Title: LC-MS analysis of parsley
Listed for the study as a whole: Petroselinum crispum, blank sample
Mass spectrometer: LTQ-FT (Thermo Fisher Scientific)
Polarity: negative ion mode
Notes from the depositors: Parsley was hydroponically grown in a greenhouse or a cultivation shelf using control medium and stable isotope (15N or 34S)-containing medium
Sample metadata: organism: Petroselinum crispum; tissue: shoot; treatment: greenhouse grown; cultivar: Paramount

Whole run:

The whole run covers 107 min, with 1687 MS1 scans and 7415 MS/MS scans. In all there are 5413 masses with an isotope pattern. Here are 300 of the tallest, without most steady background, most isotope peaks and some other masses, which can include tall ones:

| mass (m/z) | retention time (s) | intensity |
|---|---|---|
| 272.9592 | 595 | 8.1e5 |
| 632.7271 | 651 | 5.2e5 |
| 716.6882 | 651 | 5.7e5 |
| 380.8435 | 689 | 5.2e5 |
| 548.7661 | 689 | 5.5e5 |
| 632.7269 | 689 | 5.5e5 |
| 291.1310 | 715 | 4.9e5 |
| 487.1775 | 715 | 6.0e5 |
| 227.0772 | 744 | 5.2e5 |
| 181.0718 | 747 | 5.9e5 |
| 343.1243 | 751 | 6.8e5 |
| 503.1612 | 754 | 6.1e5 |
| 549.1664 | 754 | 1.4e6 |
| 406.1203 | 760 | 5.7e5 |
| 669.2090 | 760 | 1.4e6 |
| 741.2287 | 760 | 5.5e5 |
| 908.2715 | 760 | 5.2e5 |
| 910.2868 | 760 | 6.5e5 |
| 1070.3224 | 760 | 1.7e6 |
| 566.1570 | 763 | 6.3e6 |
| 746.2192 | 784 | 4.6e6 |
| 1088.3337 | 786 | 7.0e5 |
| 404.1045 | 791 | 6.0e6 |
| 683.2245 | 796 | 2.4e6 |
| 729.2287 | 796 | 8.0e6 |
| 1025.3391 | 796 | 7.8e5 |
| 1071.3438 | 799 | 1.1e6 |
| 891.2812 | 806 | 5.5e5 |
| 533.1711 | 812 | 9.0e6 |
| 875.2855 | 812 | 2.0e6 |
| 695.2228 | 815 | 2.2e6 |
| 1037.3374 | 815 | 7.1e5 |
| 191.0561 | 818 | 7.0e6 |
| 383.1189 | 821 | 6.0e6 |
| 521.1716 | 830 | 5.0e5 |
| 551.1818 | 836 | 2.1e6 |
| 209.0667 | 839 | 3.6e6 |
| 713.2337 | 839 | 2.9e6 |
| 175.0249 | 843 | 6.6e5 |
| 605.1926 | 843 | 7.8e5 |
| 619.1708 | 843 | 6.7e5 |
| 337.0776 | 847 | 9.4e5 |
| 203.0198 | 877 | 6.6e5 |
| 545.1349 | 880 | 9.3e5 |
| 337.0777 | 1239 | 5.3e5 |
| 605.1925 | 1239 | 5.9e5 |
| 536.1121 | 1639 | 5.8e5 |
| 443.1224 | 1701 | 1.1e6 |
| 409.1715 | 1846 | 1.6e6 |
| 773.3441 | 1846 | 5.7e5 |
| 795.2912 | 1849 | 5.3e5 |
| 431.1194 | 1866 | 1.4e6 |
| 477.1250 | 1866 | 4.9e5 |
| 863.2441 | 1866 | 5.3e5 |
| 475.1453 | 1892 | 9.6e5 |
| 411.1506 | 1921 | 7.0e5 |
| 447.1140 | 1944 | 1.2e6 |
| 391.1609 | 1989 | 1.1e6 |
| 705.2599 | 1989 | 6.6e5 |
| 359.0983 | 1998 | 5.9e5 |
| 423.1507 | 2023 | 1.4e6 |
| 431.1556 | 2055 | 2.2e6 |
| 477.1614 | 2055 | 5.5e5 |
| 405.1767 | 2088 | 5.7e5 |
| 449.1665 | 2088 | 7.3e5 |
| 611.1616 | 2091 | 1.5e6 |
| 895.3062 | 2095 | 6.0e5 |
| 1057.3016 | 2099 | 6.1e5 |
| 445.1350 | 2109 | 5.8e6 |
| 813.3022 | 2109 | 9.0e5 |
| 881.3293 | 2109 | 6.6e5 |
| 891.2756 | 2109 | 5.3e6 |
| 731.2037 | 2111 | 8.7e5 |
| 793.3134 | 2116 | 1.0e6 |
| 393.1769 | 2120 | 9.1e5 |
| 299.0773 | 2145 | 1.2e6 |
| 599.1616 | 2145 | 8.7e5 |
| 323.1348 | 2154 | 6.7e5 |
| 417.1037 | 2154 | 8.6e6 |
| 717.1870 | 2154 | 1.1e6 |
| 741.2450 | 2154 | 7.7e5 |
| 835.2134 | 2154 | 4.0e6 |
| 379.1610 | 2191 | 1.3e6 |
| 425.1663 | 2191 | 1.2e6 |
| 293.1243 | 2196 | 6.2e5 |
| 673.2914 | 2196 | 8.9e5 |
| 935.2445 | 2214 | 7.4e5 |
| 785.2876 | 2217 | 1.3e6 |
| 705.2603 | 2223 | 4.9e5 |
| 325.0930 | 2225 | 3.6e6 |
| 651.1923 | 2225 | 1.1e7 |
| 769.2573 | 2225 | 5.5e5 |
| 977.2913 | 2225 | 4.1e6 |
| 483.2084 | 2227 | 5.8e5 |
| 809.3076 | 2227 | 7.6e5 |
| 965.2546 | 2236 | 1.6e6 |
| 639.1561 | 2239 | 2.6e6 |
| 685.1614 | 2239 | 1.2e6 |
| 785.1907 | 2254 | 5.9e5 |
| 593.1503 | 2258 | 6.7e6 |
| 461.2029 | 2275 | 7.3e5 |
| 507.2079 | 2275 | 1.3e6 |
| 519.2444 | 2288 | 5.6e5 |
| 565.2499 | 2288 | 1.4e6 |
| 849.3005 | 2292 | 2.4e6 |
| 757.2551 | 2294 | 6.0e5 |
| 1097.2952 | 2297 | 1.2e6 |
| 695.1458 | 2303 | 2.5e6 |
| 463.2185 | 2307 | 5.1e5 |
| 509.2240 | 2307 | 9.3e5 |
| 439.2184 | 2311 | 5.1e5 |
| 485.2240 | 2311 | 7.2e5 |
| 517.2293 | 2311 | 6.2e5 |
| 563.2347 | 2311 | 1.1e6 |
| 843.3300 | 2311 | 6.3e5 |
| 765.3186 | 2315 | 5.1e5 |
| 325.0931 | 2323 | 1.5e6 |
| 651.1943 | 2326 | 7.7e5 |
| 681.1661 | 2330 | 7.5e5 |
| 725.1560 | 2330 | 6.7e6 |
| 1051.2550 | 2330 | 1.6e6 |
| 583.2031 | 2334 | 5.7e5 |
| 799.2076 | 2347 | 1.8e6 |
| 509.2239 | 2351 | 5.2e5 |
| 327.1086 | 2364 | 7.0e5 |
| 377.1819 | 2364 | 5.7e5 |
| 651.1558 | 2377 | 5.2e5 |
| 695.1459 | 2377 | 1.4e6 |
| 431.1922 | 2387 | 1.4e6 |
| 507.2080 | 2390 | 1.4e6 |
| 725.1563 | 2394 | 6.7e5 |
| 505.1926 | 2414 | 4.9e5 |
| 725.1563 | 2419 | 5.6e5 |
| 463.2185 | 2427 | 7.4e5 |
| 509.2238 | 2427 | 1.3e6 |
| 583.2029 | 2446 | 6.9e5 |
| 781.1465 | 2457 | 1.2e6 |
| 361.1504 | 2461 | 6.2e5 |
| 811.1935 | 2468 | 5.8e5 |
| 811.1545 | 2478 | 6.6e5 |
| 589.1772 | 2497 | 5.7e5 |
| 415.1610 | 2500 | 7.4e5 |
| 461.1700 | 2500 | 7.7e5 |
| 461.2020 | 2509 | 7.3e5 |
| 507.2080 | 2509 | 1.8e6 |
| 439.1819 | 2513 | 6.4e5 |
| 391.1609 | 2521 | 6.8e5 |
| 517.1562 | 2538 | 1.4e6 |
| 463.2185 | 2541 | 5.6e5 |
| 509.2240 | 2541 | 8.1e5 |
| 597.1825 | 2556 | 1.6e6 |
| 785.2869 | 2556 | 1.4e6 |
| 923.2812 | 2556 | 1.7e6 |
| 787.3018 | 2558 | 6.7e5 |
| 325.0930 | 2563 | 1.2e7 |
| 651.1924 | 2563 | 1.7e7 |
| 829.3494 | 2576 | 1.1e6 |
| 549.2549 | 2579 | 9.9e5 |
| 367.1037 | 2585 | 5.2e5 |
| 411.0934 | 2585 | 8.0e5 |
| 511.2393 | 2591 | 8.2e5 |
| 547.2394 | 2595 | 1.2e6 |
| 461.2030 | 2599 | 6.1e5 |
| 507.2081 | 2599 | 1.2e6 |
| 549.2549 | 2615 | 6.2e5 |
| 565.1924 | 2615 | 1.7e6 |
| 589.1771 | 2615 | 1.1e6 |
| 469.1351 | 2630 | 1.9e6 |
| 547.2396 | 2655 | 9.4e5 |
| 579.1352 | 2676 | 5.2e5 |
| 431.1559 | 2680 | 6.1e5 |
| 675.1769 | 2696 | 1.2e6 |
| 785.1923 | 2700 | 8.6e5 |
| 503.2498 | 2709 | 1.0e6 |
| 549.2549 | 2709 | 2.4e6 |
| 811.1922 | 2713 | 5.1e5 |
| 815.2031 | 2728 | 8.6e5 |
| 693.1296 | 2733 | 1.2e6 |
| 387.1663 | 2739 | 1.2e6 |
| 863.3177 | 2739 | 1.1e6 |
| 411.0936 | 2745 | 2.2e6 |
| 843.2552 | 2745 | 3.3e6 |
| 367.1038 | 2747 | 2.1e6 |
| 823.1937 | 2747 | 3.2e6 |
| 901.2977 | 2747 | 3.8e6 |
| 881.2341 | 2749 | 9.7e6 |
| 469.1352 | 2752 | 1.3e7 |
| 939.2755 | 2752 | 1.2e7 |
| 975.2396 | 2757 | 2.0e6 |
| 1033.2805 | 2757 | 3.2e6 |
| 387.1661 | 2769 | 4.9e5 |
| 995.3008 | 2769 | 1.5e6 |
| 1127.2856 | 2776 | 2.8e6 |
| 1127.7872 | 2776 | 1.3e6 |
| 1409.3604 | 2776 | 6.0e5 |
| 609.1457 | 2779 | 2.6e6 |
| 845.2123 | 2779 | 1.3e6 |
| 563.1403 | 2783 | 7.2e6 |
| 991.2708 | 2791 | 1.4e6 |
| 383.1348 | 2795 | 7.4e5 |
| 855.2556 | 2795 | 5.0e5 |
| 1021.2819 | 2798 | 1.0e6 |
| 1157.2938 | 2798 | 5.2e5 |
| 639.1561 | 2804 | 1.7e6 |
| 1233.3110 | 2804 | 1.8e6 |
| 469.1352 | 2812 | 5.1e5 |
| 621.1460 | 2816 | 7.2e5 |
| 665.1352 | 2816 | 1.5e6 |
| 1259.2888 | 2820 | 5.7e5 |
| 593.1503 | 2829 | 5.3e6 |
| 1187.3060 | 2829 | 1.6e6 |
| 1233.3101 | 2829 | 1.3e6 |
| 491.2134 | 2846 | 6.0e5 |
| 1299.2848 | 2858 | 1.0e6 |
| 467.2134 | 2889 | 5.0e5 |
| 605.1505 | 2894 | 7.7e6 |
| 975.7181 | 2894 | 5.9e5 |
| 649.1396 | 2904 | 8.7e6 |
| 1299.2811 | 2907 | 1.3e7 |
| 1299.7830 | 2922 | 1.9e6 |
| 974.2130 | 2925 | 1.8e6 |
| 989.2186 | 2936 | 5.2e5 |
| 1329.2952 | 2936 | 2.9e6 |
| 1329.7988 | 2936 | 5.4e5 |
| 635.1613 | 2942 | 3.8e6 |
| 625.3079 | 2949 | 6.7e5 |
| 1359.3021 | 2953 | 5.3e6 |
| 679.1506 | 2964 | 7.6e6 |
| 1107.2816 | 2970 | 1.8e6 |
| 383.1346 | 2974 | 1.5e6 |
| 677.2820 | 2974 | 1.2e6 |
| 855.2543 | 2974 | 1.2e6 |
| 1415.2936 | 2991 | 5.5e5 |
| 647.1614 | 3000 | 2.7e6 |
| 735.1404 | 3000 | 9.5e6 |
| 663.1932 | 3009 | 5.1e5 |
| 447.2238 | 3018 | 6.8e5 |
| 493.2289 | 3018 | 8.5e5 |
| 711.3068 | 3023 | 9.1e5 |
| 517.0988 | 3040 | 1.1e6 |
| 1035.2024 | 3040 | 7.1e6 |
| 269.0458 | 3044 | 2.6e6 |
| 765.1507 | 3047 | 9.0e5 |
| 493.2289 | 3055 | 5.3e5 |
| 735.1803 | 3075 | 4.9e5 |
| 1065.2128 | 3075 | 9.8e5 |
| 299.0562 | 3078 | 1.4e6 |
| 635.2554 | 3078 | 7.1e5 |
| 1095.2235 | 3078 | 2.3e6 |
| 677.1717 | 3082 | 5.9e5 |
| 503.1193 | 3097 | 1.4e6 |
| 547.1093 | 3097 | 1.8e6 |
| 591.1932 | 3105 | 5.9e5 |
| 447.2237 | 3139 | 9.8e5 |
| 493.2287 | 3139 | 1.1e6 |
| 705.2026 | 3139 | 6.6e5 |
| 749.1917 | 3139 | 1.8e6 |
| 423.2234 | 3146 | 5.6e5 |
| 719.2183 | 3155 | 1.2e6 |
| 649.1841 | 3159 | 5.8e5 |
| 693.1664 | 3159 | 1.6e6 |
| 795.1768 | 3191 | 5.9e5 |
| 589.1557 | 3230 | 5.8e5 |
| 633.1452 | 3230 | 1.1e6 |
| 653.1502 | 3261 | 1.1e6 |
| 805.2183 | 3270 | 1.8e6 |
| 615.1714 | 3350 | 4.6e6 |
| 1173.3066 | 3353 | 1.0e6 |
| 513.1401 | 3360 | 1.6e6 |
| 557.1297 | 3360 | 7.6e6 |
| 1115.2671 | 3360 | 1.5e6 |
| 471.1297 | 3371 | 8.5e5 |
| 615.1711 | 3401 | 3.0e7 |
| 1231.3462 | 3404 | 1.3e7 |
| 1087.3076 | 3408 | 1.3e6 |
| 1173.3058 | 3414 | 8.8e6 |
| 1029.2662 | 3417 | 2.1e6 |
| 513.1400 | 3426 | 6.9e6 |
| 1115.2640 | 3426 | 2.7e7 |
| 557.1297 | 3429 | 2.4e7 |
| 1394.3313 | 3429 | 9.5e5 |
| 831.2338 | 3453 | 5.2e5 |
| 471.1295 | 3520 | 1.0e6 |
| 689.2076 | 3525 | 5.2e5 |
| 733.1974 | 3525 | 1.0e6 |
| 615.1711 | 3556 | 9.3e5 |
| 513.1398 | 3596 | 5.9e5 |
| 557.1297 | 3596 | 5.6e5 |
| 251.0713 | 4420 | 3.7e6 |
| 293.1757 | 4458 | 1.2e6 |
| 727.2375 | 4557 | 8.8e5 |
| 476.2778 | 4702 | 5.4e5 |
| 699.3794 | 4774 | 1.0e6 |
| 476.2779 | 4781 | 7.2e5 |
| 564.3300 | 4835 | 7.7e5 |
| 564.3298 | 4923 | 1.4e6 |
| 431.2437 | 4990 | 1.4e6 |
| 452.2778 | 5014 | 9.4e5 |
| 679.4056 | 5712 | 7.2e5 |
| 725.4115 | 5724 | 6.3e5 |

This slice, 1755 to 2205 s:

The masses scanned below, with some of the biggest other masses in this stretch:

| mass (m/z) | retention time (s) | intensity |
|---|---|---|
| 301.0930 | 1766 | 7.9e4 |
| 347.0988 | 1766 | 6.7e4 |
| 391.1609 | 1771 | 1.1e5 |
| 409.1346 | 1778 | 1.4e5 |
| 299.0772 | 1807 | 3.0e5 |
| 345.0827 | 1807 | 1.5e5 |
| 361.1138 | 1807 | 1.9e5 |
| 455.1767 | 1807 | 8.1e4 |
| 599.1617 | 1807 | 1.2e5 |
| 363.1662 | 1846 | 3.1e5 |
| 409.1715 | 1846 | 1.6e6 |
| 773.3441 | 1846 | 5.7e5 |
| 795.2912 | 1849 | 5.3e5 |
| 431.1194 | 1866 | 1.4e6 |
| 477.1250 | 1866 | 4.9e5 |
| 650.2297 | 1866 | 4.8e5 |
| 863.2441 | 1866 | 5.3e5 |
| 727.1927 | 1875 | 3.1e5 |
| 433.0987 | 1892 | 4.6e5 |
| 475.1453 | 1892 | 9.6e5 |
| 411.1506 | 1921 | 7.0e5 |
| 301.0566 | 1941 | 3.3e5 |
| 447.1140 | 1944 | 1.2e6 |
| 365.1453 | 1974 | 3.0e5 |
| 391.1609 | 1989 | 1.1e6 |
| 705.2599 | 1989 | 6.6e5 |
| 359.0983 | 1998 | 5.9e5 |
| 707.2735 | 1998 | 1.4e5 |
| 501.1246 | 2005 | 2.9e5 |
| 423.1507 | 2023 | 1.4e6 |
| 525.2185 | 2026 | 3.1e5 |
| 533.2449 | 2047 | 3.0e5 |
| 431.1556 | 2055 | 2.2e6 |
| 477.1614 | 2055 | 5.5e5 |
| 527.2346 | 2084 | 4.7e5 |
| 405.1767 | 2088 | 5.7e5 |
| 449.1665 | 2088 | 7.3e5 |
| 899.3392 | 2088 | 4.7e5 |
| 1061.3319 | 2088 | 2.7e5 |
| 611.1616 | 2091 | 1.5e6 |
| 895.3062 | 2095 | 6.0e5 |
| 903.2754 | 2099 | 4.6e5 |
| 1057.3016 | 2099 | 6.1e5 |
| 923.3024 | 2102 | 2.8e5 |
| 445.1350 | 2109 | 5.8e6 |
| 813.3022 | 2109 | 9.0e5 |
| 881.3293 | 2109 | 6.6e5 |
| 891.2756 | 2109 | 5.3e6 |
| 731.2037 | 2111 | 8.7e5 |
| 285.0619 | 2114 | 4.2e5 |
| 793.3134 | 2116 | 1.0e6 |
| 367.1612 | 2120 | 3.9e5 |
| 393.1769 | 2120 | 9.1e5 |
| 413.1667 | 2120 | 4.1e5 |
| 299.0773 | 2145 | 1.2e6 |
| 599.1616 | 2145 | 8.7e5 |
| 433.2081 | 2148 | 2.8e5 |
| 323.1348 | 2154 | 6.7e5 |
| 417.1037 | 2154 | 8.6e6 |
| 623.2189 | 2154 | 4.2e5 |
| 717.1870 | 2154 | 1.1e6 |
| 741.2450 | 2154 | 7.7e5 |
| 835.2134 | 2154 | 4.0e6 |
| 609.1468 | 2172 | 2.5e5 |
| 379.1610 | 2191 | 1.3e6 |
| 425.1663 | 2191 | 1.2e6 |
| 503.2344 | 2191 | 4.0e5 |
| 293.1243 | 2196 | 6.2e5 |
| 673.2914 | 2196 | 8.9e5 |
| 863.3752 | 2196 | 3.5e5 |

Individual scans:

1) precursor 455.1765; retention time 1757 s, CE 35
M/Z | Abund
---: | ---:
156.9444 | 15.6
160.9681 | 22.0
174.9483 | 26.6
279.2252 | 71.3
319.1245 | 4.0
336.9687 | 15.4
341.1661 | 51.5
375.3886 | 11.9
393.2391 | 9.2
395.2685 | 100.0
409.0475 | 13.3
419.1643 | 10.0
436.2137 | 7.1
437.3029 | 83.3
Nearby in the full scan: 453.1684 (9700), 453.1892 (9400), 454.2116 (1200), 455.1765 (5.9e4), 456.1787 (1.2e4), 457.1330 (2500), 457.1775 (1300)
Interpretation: Ion formula probably C18H31O13-. Another ion of the same compound would help confirm this. Much of the strong signal is not assigned to this ion.

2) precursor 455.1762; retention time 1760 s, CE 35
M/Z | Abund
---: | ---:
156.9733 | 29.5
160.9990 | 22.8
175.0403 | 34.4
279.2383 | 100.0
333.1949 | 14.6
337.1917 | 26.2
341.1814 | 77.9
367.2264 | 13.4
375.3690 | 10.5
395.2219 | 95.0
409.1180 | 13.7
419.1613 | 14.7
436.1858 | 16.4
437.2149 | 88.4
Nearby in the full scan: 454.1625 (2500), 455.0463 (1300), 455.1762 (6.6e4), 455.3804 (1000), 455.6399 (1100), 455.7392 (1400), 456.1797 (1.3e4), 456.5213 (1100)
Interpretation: Ion formula probably C18H31O13-. Another ion of the same compound would help confirm this. Much of the strong signal is not assigned to this ion.

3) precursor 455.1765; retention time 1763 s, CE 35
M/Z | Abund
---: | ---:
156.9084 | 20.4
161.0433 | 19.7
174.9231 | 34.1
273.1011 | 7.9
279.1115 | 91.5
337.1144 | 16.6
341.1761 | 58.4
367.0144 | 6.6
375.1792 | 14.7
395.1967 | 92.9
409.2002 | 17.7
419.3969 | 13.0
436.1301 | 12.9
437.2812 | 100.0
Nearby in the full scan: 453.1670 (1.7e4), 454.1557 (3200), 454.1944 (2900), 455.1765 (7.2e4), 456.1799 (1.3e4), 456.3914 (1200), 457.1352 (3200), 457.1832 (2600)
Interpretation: Ion formula probably C18H31O13-. Another ion of the same compound would help confirm this. Much of the strong signal is not assigned to this ion.

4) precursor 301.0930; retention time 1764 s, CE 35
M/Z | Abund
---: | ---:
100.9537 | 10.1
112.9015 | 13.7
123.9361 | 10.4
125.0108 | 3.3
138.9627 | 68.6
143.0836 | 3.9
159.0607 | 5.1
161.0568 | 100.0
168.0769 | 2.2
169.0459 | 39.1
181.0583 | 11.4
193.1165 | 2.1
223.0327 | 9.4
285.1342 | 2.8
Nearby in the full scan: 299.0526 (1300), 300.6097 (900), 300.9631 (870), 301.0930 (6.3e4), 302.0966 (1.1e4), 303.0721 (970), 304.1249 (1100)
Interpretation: Ion formula probably C13H17O8-. A better scan would help confirm this. Much of the strong signal is not assigned to this ion.

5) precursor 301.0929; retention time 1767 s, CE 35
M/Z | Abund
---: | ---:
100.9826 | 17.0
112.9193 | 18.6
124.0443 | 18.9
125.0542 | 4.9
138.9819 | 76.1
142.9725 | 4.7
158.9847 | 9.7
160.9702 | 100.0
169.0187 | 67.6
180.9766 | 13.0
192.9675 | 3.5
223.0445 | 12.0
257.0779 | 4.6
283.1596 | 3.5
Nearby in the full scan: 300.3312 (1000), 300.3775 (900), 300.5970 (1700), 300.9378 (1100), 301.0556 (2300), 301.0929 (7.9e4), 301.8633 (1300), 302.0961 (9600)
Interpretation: Ion formula probably C13H17O8-. A better scan would help confirm this. Much of the strong signal is not assigned to this ion.

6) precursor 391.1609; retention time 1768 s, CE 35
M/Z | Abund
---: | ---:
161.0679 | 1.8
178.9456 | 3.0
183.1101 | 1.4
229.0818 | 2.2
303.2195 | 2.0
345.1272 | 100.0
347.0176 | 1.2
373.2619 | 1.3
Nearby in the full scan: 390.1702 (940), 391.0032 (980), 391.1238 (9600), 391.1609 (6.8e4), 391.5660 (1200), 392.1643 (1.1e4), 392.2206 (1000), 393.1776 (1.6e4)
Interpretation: Ion formula probably C17H27O10-. Another ion of the same compound would help confirm this. Much of the strong signal is not assigned to this ion.

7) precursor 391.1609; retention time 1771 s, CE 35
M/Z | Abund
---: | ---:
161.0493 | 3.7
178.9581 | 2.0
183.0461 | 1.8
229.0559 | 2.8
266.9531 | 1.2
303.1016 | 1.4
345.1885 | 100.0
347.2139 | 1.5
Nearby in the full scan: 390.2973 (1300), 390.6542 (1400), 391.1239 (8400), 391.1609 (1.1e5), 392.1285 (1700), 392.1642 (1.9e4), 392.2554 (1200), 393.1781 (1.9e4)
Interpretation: Ion formula probably C17H27O10-. Another ion of the same compound would help confirm this. Much of the strong signal is not assigned to this ion.

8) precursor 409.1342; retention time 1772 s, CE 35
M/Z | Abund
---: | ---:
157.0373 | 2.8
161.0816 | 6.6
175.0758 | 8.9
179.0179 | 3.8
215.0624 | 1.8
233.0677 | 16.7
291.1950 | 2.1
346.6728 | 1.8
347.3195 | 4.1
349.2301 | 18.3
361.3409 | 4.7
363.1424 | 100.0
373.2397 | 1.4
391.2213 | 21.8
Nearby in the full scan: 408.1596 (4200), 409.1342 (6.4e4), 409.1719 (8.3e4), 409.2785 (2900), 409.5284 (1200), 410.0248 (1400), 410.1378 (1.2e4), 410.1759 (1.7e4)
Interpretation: Ranked ion formulas (unconfirmed): C21H21N4O3S- 0.09. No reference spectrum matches. The spectrum may be mixed.

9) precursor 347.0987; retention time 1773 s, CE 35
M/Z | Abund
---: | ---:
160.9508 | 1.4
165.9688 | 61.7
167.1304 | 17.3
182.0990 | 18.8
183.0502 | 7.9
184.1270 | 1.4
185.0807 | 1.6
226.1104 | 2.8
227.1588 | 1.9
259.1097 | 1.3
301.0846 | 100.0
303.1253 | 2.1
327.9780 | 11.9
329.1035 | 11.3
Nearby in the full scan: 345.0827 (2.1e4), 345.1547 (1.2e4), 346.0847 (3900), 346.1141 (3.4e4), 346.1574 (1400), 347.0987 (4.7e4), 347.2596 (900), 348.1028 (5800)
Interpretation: Ion formula probably C14H19O10-. Another ion of the same compound would help confirm this. Much of the strong signal is not assigned to this ion.

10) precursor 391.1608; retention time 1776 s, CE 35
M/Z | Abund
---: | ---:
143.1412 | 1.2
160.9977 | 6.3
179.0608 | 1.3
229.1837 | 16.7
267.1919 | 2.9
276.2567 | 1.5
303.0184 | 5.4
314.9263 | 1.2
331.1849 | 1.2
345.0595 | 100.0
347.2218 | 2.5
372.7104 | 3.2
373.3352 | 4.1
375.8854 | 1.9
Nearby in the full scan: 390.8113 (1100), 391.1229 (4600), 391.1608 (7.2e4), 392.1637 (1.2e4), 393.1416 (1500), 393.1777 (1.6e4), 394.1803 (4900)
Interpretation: Ion formula probably C17H27O10-. Another ion of the same compound would help confirm this. Much of the strong signal is not assigned to this ion.

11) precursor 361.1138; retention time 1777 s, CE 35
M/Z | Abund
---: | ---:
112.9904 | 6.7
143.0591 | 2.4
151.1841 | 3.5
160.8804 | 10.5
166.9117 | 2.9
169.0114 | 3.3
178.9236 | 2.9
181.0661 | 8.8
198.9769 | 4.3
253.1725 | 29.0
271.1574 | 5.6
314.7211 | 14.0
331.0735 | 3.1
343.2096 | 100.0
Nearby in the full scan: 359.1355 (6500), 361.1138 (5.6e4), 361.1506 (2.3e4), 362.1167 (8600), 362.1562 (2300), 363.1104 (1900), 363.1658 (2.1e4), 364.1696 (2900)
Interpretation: Ion formula probably C15H21O10-. Another ion of the same compound would help confirm this. Much of the strong signal is not assigned to this ion.

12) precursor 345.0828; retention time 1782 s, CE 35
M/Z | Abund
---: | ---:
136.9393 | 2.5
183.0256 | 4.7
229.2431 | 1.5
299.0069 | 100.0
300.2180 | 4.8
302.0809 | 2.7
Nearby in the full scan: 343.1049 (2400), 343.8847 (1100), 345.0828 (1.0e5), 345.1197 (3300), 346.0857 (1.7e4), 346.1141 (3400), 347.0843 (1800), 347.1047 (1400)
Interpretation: Ion formula probably C14H17O10-. Another ion of the same compound would help confirm this. Much of the strong signal is not assigned to this ion.

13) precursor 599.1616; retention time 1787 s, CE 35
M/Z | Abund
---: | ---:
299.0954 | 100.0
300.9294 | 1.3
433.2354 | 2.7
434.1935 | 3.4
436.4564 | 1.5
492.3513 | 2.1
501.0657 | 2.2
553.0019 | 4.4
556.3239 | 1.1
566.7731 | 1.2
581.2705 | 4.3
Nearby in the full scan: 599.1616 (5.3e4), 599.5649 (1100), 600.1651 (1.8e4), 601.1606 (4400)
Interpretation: Ion formula probably C26H31O16-.

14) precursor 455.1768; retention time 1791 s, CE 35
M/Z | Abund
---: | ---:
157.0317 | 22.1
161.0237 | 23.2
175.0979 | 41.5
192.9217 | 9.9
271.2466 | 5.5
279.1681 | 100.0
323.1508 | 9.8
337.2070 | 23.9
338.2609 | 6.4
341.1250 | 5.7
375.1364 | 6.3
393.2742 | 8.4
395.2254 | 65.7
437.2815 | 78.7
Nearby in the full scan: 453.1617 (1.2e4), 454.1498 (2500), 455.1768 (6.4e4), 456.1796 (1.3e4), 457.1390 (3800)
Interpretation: Ion formula probably C18H31O13-. A better scan would help confirm this. Much of the strong signal is not assigned to this ion.

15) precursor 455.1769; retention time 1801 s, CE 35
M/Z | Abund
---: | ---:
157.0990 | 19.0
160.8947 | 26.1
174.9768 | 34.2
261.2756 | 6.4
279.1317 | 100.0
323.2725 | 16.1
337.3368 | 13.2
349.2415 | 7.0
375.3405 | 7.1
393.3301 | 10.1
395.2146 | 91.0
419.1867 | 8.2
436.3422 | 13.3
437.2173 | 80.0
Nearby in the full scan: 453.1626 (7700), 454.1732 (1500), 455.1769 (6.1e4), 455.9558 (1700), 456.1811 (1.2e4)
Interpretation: Ion formula probably C18H31O13-. Another ion of the same compound would help confirm this. Much of the strong signal is not assigned to this ion.

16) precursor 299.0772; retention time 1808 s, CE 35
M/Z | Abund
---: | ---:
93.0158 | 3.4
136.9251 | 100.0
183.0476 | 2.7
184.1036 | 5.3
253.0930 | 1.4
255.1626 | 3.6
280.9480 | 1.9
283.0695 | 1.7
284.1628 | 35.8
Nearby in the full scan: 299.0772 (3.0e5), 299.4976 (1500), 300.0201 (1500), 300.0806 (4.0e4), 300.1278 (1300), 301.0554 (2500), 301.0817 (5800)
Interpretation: Ion formula probably C13H15O8-. A better scan would help confirm this. Much of the strong signal is not assigned to this ion.

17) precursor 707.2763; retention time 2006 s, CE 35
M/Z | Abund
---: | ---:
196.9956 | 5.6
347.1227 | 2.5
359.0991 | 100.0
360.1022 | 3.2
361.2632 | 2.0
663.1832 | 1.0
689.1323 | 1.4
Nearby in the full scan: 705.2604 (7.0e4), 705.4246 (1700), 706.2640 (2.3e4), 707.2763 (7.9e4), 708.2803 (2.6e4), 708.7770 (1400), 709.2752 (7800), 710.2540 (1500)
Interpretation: Ion formula probably C31H47O18-.
Peaks:
  359.0991 = C15H19O10-

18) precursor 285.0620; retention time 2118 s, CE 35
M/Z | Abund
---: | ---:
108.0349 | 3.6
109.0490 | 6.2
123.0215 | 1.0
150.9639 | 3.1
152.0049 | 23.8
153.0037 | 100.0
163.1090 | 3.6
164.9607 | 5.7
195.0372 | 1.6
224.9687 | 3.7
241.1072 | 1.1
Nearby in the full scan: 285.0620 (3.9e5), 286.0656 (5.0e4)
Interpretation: Best formula C10H14ClF3N2O2 as [M-H]-; not identified further.
Peaks:
  153.0037 = C4H4ClF2N2-

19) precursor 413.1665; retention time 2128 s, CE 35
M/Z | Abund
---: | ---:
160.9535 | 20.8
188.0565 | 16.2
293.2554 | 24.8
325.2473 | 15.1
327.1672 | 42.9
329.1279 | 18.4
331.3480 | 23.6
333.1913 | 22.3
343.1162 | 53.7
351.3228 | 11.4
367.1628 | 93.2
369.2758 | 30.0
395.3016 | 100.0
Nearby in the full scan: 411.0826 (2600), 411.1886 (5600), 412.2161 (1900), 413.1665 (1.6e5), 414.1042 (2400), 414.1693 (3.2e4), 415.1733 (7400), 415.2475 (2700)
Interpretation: Ion formula probably C16H29O12-. Much of the strong signal is not assigned to this ion.

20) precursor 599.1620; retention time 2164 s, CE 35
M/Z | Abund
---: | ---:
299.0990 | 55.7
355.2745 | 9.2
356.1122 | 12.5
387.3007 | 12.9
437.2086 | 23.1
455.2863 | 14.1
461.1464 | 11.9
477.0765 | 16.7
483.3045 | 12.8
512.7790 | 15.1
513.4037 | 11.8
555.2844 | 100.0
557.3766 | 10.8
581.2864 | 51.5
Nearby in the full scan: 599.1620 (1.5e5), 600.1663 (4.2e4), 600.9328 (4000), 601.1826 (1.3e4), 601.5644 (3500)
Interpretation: Ion formula probably C26H31O16-. Much of the strong signal is not assigned to this ion.

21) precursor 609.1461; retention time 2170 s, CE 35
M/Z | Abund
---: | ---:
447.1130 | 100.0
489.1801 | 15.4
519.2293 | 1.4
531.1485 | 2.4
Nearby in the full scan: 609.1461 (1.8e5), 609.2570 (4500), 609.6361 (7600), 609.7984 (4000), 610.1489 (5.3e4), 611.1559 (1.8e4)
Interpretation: Ion formula C27H29O16-; adduct and structure open.
Peaks:
  447.1130 = C18H23O13-

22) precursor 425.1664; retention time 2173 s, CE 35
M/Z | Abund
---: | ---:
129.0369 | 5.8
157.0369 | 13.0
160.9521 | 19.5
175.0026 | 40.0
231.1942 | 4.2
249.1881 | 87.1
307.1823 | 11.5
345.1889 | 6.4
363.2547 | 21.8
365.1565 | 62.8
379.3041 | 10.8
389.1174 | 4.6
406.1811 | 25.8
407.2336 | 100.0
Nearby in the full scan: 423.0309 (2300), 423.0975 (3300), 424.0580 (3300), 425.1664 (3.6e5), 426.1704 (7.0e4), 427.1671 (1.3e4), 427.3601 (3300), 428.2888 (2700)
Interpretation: Ion formula probably C17H29O12-. A better scan would help confirm this. Much of the strong signal is not assigned to this ion.

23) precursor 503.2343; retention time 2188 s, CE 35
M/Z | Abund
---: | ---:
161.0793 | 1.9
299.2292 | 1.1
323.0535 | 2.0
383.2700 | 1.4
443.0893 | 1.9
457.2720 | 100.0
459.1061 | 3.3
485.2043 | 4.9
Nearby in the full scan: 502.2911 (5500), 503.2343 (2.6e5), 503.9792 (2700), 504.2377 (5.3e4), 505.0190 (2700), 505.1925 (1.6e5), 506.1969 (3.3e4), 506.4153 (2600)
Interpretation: Ion formula probably C20H39O14-. Much of the strong signal is not assigned to this ion.

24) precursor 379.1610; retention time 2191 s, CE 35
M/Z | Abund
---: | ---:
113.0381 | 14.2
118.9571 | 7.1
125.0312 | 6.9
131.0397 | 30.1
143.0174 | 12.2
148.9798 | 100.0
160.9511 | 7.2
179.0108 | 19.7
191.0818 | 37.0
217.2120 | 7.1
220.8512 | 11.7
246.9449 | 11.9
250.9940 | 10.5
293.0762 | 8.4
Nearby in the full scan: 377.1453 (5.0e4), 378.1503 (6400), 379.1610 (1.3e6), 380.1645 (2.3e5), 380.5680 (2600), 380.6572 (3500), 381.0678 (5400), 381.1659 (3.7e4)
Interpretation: Ion formula probably C16H27O10-. Another ion of the same compound would help confirm this. Much of the strong signal is not assigned to this ion.

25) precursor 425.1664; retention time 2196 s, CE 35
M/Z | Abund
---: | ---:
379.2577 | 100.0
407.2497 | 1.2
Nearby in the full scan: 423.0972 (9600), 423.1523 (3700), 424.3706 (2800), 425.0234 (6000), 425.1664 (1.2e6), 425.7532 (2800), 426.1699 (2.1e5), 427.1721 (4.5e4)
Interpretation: Ion formula C17H29O12-; adduct and structure open. A better scan would help confirm this. Much of the strong signal is not assigned to this ion.

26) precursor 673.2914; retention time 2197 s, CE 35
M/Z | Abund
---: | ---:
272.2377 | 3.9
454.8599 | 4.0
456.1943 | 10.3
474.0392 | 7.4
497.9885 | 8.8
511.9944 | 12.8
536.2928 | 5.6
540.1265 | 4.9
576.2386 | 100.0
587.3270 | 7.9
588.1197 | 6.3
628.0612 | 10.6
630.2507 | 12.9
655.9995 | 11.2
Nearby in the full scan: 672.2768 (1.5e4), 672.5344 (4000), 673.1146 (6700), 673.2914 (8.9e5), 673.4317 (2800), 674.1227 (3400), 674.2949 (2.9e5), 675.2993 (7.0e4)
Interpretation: Ranked ion formulas (unconfirmed): C39H43F2N2O4S- 0.26. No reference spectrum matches.

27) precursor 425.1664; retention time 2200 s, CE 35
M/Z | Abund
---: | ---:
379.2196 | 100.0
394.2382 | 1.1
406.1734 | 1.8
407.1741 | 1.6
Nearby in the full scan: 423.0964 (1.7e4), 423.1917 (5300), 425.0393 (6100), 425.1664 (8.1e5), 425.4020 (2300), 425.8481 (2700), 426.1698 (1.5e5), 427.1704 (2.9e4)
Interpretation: Ion formula C17H29O12-; adduct and structure open. A better scan would help confirm this. Much of the strong signal is not assigned to this ion.

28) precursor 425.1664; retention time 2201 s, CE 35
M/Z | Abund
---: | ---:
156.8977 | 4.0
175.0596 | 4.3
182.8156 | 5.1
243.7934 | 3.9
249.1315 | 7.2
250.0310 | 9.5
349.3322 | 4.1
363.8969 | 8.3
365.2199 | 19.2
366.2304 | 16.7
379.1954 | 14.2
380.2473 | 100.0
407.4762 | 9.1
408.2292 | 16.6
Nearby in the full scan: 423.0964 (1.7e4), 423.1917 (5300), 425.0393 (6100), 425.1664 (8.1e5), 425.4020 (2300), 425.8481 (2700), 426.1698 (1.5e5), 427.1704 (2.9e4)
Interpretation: Ion formula C17H29O12-; adduct and structure open. A better scan would help confirm this. Much of the strong signal is not assigned to this ion.

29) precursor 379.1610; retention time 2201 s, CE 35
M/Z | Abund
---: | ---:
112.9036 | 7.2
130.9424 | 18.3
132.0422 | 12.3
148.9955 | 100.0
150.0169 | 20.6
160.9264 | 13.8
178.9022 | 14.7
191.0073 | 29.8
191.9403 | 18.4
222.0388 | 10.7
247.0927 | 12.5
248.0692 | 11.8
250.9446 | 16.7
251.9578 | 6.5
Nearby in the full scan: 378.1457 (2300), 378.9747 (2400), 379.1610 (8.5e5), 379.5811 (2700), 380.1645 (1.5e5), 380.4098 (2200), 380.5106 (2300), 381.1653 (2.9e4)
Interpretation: Ion formula probably C16H27O10-. Another ion of the same compound would help confirm this. Much of the strong signal is not assigned to this ion.

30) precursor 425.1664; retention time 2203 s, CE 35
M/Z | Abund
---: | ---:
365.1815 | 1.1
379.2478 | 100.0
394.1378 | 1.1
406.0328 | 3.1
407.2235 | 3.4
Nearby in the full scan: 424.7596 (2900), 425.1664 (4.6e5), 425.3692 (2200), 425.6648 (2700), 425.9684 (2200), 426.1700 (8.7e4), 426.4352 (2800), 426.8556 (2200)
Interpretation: Ion formula C17H29O12-; adduct and structure open. A better scan would help confirm this. Much of the strong signal is not assigned to this ion.

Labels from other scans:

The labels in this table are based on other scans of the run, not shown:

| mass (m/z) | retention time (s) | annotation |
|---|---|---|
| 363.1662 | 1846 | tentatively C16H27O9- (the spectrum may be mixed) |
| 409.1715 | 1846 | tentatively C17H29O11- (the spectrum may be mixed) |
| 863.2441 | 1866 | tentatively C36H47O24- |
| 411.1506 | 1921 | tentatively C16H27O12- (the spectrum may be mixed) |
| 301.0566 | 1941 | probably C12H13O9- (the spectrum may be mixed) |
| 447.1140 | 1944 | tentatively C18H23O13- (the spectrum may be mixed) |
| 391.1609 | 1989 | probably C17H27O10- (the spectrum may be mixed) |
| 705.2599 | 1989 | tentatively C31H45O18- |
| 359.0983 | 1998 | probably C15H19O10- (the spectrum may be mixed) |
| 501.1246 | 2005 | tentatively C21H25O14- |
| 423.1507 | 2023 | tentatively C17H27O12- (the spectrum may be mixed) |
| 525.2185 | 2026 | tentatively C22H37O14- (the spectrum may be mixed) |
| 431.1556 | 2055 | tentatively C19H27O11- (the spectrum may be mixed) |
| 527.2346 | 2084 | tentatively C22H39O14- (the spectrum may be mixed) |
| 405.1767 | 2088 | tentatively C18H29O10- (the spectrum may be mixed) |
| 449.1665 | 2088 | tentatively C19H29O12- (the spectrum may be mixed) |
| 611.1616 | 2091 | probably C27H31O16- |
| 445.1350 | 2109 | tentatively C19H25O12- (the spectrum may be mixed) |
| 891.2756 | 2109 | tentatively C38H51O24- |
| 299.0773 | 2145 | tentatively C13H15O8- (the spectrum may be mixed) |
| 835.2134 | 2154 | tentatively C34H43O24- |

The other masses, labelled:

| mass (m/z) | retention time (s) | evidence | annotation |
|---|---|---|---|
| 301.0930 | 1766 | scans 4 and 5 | tentatively C13H17O8- (the spectrum may be mixed) |
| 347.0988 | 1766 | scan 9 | tentatively C14H19O10- (the spectrum may be mixed) |
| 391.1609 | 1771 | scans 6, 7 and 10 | tentatively C17H27O10- (the spectrum may be mixed) |
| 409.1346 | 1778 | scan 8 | no label |
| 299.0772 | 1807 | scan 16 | tentatively C13H15O8- (the spectrum may be mixed) |
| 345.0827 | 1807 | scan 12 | tentatively C14H17O10- (the spectrum may be mixed) |
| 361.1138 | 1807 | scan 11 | tentatively C15H21O10- (the spectrum may be mixed) |
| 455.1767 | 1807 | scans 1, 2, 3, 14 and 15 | tentatively C18H31O13- (the spectrum may be mixed) |
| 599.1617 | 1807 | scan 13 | tentatively C26H31O16- |
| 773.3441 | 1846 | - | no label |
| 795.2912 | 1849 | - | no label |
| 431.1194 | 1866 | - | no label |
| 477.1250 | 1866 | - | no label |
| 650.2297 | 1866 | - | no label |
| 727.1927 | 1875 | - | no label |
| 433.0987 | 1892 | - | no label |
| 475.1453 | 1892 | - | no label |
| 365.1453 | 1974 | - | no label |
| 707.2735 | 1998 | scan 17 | tentatively C31H47O18- |
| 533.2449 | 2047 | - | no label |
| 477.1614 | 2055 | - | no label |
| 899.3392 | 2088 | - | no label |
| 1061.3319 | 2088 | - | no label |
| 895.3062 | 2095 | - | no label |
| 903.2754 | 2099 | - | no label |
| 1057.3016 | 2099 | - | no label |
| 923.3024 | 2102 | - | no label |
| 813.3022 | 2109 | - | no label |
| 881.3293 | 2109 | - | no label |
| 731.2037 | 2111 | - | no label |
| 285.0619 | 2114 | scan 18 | probably C10H14ClF3N2O2 [M-H]- |
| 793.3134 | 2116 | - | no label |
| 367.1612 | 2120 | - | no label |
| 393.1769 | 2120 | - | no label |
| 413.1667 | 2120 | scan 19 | tentatively C16H29O12- (the spectrum may be mixed) |
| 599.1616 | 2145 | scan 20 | tentatively C26H31O16- (the spectrum may be mixed) |
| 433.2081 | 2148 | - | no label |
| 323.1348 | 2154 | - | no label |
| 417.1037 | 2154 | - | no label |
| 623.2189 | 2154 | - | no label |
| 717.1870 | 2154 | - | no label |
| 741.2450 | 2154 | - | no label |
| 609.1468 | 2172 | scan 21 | C27H29O16- |
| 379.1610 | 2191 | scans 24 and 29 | tentatively C16H27O10- (the spectrum may be mixed) |
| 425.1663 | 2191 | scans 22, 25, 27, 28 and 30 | tentatively C17H29O12- (the spectrum may be mixed) |
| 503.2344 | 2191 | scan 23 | tentatively C20H39O14- (the spectrum may be mixed) |
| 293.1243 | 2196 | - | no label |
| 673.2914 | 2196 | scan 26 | no label |
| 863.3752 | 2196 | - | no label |